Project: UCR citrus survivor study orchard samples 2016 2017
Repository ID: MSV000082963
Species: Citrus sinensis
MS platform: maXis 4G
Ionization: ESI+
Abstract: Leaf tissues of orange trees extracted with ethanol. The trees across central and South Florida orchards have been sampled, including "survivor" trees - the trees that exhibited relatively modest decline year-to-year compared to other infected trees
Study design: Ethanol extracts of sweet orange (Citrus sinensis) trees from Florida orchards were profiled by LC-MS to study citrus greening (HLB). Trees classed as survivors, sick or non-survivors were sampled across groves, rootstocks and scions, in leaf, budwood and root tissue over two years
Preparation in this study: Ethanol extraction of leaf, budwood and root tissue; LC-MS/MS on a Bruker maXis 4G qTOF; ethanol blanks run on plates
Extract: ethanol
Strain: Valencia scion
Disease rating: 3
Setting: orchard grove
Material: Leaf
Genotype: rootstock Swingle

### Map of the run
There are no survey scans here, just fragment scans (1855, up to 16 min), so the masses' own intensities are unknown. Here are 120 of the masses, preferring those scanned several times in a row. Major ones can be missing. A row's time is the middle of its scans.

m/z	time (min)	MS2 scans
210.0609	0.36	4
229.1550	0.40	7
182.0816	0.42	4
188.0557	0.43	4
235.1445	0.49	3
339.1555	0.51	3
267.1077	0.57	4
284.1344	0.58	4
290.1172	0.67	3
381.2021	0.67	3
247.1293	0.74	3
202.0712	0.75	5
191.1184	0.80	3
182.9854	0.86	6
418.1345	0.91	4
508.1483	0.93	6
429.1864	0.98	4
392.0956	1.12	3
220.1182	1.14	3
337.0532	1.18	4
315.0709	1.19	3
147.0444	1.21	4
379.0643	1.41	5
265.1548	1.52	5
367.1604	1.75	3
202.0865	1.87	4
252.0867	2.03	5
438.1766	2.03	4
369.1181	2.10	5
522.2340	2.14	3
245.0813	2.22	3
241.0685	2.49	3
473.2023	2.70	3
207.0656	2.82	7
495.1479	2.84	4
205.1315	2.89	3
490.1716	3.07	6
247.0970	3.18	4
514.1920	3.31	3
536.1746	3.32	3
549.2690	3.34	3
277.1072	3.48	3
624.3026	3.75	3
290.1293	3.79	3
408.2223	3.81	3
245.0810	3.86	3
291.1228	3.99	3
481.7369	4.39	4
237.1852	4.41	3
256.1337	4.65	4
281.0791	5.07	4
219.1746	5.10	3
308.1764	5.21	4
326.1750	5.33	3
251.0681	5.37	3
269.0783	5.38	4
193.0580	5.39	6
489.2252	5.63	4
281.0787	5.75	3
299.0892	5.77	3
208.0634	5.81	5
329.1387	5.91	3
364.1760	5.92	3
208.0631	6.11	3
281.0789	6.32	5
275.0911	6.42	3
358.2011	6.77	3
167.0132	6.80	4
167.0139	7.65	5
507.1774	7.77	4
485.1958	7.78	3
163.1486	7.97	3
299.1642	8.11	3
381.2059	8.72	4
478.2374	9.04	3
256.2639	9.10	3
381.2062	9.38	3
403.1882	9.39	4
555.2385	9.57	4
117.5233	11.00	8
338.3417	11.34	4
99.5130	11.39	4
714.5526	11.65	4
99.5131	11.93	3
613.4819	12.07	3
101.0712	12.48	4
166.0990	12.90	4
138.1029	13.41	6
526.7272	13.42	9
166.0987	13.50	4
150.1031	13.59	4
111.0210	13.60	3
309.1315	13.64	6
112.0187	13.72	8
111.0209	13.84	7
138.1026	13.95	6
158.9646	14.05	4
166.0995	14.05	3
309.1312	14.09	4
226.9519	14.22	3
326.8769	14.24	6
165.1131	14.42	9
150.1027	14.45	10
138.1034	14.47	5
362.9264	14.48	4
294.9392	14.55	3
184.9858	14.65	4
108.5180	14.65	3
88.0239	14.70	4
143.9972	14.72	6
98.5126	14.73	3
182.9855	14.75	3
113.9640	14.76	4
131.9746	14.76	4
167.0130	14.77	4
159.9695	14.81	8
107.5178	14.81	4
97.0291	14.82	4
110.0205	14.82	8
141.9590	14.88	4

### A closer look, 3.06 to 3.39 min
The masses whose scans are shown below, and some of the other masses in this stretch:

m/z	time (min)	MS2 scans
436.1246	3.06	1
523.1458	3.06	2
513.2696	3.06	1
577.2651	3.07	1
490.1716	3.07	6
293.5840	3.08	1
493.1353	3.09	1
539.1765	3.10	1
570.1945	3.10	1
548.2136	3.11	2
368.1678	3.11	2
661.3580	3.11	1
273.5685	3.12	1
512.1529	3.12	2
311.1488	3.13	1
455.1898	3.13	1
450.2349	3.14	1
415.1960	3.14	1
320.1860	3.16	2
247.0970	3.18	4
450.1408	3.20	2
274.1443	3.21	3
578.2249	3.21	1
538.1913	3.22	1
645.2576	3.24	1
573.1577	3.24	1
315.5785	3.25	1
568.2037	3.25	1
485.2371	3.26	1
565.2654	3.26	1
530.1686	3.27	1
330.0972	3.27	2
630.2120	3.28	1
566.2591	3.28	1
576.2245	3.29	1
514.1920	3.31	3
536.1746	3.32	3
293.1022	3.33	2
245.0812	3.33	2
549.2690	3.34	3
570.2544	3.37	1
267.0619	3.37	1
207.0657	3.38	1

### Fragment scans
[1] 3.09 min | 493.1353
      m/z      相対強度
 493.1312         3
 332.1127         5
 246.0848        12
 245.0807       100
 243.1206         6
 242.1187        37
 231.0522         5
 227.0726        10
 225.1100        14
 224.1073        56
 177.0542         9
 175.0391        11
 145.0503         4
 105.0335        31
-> Assigned ions: 245.0807 C14H13O4+, 177.0542 C10H9O3+, 175.0391 C10H7O3+, 105.0335 C7H5O+. Composition C23H25O12+; not identified further.

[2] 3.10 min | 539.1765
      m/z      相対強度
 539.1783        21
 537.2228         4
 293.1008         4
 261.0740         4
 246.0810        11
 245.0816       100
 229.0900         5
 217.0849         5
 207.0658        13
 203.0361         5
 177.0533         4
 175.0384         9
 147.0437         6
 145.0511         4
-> Best ion formula, uncertain: C25H31O13+.

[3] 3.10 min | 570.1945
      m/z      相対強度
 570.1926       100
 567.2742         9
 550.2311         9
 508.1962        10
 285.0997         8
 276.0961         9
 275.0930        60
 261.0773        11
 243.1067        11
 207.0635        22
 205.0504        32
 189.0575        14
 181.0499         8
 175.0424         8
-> C27H33NNaO11+; most likely C27H33NO11 as [M+Na]+. No structure assigned. This scan alone may not settle the call.

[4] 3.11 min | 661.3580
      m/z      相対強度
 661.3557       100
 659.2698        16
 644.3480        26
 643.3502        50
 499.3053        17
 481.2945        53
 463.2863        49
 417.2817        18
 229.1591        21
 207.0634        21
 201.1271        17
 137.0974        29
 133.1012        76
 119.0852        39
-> Losses from the precursor: H2O to 643.3502, C6H10O5 to 499.3053, C6H12O6 to 481.2945. Assigned product ions: 643.3502 C36H51O10+, 481.2945 C30H41O5+, 463.2863 C30H39O4+, 229.1591 C16H21O+, 133.1012 C10H13+, 119.0852 C9H11+. Best ion formula, uncertain: C36H53O11+.

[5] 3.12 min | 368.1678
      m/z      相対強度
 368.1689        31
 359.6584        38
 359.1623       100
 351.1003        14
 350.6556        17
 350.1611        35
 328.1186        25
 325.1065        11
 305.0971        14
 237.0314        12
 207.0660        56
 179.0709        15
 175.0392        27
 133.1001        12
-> No confident formula. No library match.

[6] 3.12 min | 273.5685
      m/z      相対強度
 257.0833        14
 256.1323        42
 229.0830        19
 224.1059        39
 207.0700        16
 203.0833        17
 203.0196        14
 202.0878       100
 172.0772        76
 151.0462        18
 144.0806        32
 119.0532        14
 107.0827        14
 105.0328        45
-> No confident formula. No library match.

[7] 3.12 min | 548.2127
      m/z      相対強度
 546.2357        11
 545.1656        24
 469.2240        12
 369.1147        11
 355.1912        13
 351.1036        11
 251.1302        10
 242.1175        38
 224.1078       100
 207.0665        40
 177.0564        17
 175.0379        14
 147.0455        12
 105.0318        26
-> Appears at about the same time as scan 3, and the two masses fit one molecule, C27H33NO11, as [M+Na]+ there and [M+H]+ here. That would make the ion C27H34NO11+.

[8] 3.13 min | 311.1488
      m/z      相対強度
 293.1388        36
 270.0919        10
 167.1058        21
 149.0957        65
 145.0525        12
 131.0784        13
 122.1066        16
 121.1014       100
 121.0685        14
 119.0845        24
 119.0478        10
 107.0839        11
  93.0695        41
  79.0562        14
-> Losses from the precursor: H2O to 293.1388, C6H10O5 to 149.0957. Best ion formula, uncertain: C16H23O6+. This scan alone may not settle the call.

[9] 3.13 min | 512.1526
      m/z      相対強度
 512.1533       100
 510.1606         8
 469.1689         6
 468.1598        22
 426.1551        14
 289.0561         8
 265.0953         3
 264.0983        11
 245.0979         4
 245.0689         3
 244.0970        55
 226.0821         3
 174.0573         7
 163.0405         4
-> Assigned product ions: 289.0561 C11H13O9+, 244.0970 C14H14NO3+. C24H27NNaO10+; most likely C24H27NO10 as [M+Na]+. No structure assigned.

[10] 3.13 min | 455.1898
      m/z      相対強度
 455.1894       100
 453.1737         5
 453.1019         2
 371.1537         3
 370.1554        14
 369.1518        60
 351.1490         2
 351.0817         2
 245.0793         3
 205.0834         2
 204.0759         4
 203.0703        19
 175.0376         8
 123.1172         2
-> Assigned product ions: 369.1518 C16H26NaO8+, 203.0703 C12H11O3+, 175.0376 C8H8NaO3+. C20H32NaO10+; most likely C20H32O10 as [M+Na]+. No structure assigned.

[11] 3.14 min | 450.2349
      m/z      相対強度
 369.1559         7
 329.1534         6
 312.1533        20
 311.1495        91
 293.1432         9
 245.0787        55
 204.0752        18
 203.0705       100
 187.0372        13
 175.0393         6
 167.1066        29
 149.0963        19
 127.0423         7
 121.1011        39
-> Elutes with scan 10, and together they fit one molecule, C20H32O10, as [M+Na]+ there and [M+NH4]+ here. So this ion is probably C20H36NO10+.

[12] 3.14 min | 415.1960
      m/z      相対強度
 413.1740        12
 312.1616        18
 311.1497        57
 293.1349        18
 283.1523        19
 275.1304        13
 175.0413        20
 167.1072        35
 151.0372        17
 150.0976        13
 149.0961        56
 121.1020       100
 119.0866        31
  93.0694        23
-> Losses from the precursor: C5H8O4 to 283.1523. Assigned product ions: 311.1497 C16H23O6+, 121.1020 C9H13+. Best ion formula, uncertain: C20H31O9+.

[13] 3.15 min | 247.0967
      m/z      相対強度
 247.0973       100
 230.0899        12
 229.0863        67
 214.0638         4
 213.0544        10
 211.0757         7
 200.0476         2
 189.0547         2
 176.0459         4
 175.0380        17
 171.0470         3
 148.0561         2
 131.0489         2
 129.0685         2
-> Losses from the precursor: H2O to 229.0863, 2 H2O to 211.0757. Assigned product ions: 229.0863 C14H13O3+, 213.0544 C13H9O3+, 211.0757 C14H11O2+. Tentatively Marmesin, CC(C)(O)C1Cc2cc3ccc(=O)oc3cc2O1 (C14H14O4, [M+H]+). Likely class: Coumarins and derivatives.
Chance of each structure for C14H14O4 [M+H]+:
- 64% Marmesin, CC(C)(O)C1Cc2cc3ccc(=O)oc3cc2O1
- 9% Aegelinol, CC1(C)Oc2cc3oc(=O)ccc3cc2CC1O
- 3% CC(C)(O)C1COc2cc3oc(=O)ccc3cc21
- 24% not listed

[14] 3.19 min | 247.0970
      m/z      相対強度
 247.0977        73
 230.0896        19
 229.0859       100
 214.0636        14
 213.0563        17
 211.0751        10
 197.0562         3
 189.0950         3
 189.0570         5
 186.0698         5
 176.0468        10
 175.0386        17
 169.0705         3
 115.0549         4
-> Losses from the precursor: H2O to 229.0859, 2 H2O to 211.0751. Composition C14H15O4+; not identified further. This scan alone may not settle the call.
Chance of each structure for C14H14O4 [M+H]+:
- 23% Marmesin, CC(C)(O)C1Cc2cc3ccc(=O)oc3cc2O1
- 15% CC1(C)Oc2ccc3ccc(=O)oc3c2CC1O
- 15% Aegelinol, CC1(C)Oc2cc3oc(=O)ccc3cc2CC1O
- 47% not listed

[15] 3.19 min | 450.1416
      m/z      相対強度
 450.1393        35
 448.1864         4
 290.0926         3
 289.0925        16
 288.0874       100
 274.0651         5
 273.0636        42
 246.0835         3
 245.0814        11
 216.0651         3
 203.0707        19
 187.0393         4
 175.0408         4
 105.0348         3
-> Losses from the precursor: C6H10O5 to 288.0874. Peaks explained: 288.0874 C15H14NO5+, 245.0814 C14H13O4+, 203.0707 C12H11O3+. C21H24NO10+; most likely C21H23NO10 as [M+H]+. No structure assigned.

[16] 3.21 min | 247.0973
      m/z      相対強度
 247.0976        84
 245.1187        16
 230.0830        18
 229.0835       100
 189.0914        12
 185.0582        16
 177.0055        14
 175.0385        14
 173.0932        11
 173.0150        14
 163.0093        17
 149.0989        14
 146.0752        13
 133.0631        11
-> Assigned ions: 189.0914 C12H13O2+, 175.0385 C10H7O3+. Best ion formula, uncertain: C14H15O4+.

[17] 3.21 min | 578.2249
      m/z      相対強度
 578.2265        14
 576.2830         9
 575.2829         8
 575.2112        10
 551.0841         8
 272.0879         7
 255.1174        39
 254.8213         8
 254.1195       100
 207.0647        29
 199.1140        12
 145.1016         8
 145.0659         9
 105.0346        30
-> Losses from the precursor: C12H20O10 to 254.1195. Small ions: 145.1016 C11H13+. No confident formula. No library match.

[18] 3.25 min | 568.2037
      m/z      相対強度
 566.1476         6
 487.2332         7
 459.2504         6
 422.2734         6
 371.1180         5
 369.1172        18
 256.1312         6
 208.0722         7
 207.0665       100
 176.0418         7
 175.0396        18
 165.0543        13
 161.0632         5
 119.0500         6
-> Fragments: 369.1172 C17H21O9+, 207.0665 C11H11O4+, 175.0396 C10H7O3+, 165.0543 C9H9O3+. C26H34NO13+; most likely C26H30O13 as [M+NH4]+. No structure assigned.
Chance of each structure for C26H30O13 [M+NH4]+:
- 27% COC(=O)C1=COC(OC2OC(CO)C(O)C(O)C2O)C2C(CO)=CC(OC(=O)C=Cc3ccc(O)cc3)C12
- 73% not listed

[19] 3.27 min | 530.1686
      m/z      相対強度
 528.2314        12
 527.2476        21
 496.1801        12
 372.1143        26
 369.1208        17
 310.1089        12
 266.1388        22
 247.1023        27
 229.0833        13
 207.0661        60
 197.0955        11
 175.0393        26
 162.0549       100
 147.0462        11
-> C26H28NO11+; most likely C26H27NO11 as [M+H]+. No structure assigned. This scan alone may not settle the call.

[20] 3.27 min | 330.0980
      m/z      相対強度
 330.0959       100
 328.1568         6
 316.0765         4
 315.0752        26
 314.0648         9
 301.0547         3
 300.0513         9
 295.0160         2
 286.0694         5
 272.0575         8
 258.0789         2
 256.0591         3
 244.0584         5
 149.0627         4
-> Best ion formula, uncertain: C17H16NO6+. This scan alone may not settle the call.

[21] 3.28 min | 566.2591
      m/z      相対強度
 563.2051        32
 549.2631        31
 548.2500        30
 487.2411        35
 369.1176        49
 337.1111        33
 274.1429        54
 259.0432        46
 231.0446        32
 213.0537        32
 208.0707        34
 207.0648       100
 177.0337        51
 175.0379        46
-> Losses from the precursor: H2O to 548.2500. No confident formula. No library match.

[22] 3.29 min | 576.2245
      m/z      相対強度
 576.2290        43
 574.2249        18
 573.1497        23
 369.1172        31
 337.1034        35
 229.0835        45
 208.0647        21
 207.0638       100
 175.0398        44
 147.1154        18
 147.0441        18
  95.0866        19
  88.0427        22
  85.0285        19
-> Small ions: 85.0285 C4H5O2+. No confident formula. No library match.

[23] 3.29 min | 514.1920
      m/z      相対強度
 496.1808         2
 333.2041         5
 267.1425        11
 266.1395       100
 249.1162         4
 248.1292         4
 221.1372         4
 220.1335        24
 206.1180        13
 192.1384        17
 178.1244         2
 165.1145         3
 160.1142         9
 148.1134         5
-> Best ion formula, uncertain: C23H32NO12+. This ion alone may not settle the call.

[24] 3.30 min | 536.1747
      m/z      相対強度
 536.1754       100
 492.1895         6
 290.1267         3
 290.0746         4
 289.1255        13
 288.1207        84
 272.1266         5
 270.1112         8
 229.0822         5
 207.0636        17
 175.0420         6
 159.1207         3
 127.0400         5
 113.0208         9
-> Best ion formula, uncertain: C23H31NNaO12+. This scan alone may not settle the call.

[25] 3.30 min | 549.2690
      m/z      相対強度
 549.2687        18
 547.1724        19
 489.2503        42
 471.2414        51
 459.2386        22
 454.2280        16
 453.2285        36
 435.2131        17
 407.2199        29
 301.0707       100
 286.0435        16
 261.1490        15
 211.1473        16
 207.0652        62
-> Best ion formula, uncertain: C29H41O10+. This scan alone may not settle the call.

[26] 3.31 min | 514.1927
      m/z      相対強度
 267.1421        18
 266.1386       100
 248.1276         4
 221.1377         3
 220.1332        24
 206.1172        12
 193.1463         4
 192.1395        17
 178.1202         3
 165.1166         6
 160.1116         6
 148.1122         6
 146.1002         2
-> Best ion formula, uncertain: C23H32NO12+. This ion alone may not settle the call.

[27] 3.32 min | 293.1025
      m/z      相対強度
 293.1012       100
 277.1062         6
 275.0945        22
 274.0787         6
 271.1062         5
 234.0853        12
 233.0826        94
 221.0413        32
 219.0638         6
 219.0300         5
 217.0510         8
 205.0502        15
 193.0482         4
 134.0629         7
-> Losses from the precursor: C2H4O2 to 233.0826. Best ion formula, uncertain: C15H17O6+. This scan alone may not settle the call.

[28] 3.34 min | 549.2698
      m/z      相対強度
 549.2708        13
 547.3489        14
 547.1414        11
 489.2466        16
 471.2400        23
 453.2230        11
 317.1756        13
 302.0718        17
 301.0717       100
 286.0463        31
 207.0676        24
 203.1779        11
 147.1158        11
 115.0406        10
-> Best ion formula, uncertain: C29H41O10+.

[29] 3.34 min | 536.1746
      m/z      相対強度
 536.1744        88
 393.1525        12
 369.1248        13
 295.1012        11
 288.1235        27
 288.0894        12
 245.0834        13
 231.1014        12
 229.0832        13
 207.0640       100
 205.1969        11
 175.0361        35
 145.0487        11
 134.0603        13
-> Best ion formula, uncertain: C23H31NNaO12+. This scan alone may not settle the call.

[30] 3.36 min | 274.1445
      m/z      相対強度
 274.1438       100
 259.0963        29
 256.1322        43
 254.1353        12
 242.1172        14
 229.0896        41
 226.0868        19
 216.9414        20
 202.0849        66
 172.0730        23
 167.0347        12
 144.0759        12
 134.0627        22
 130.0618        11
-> Composition C16H20NO3+; not identified further. This scan alone may not settle the call.

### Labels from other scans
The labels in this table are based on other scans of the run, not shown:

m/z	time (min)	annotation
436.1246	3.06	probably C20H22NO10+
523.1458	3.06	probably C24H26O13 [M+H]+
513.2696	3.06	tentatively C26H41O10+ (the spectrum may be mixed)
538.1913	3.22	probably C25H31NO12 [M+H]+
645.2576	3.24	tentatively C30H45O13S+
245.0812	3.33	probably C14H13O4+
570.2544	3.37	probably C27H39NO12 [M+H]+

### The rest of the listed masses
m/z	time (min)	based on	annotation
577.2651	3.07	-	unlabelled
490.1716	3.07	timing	probably [M+H]+ of the molecule that gives 512.1529 (C24H27NO10)
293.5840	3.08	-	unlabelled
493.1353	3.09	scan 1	C23H25O12+
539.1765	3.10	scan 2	tentatively C25H31O13+
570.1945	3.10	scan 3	probably C27H33NO11 [M+Na]+
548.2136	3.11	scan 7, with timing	probably [M+H]+ of the molecule that gives 570.1945 (C27H33NO11)
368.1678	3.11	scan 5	unlabelled
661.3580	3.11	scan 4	tentatively C36H53O11+
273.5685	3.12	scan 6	unlabelled
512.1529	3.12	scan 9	probably C24H27NO10 [M+Na]+
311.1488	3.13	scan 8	tentatively C16H23O6+
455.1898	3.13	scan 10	probably C20H32O10 [M+Na]+
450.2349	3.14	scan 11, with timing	probably [M+NH4]+ of the molecule that gives 455.1898 (C20H32O10)
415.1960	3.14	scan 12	tentatively C20H31O9+
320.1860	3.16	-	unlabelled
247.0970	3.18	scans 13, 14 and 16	tentatively Marmesin, C14H14O4 [M+H]+
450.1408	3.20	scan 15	probably C21H23NO10 [M+H]+
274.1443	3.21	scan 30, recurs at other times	probably C16H20NO3+ (perhaps background, or a peak's tail)
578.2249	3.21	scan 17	unlabelled
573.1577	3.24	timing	probably [M+Na]+ of the molecule that gives 568.2037 (C26H30O13)
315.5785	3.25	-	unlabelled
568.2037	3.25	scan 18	probably C26H30O13 [M+NH4]+
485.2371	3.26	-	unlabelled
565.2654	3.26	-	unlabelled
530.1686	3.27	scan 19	probably C26H27NO11 [M+H]+
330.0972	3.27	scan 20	tentatively C17H16NO6+
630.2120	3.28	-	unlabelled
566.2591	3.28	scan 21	unlabelled
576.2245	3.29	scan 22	unlabelled
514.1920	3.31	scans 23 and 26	tentatively C23H32NO12+
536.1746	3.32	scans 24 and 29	tentatively C23H31NNaO12+
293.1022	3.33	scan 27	tentatively C15H17O6+
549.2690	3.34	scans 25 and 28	tentatively C29H41O10+
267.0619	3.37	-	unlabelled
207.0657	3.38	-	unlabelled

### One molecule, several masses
- At 3.10 min, 2 masses probably come from one molecule, C27H33NO11: 570.1945 [M+Na]+ and 548.2136 [M+H]+.
- At 3.12 min, 2 masses probably come from one molecule, C24H27NO10: 512.1529 [M+Na]+ and 490.1716 [M+H]+.
- At 3.13 min, 2 masses probably come from one molecule, C20H32O10: 455.1898 [M+Na]+ and 450.2349 [M+NH4]+.
- At 3.25 min, 2 masses probably come from one molecule, C26H30O13: 568.2037 [M+NH4]+ and 573.1577 [M+Na]+.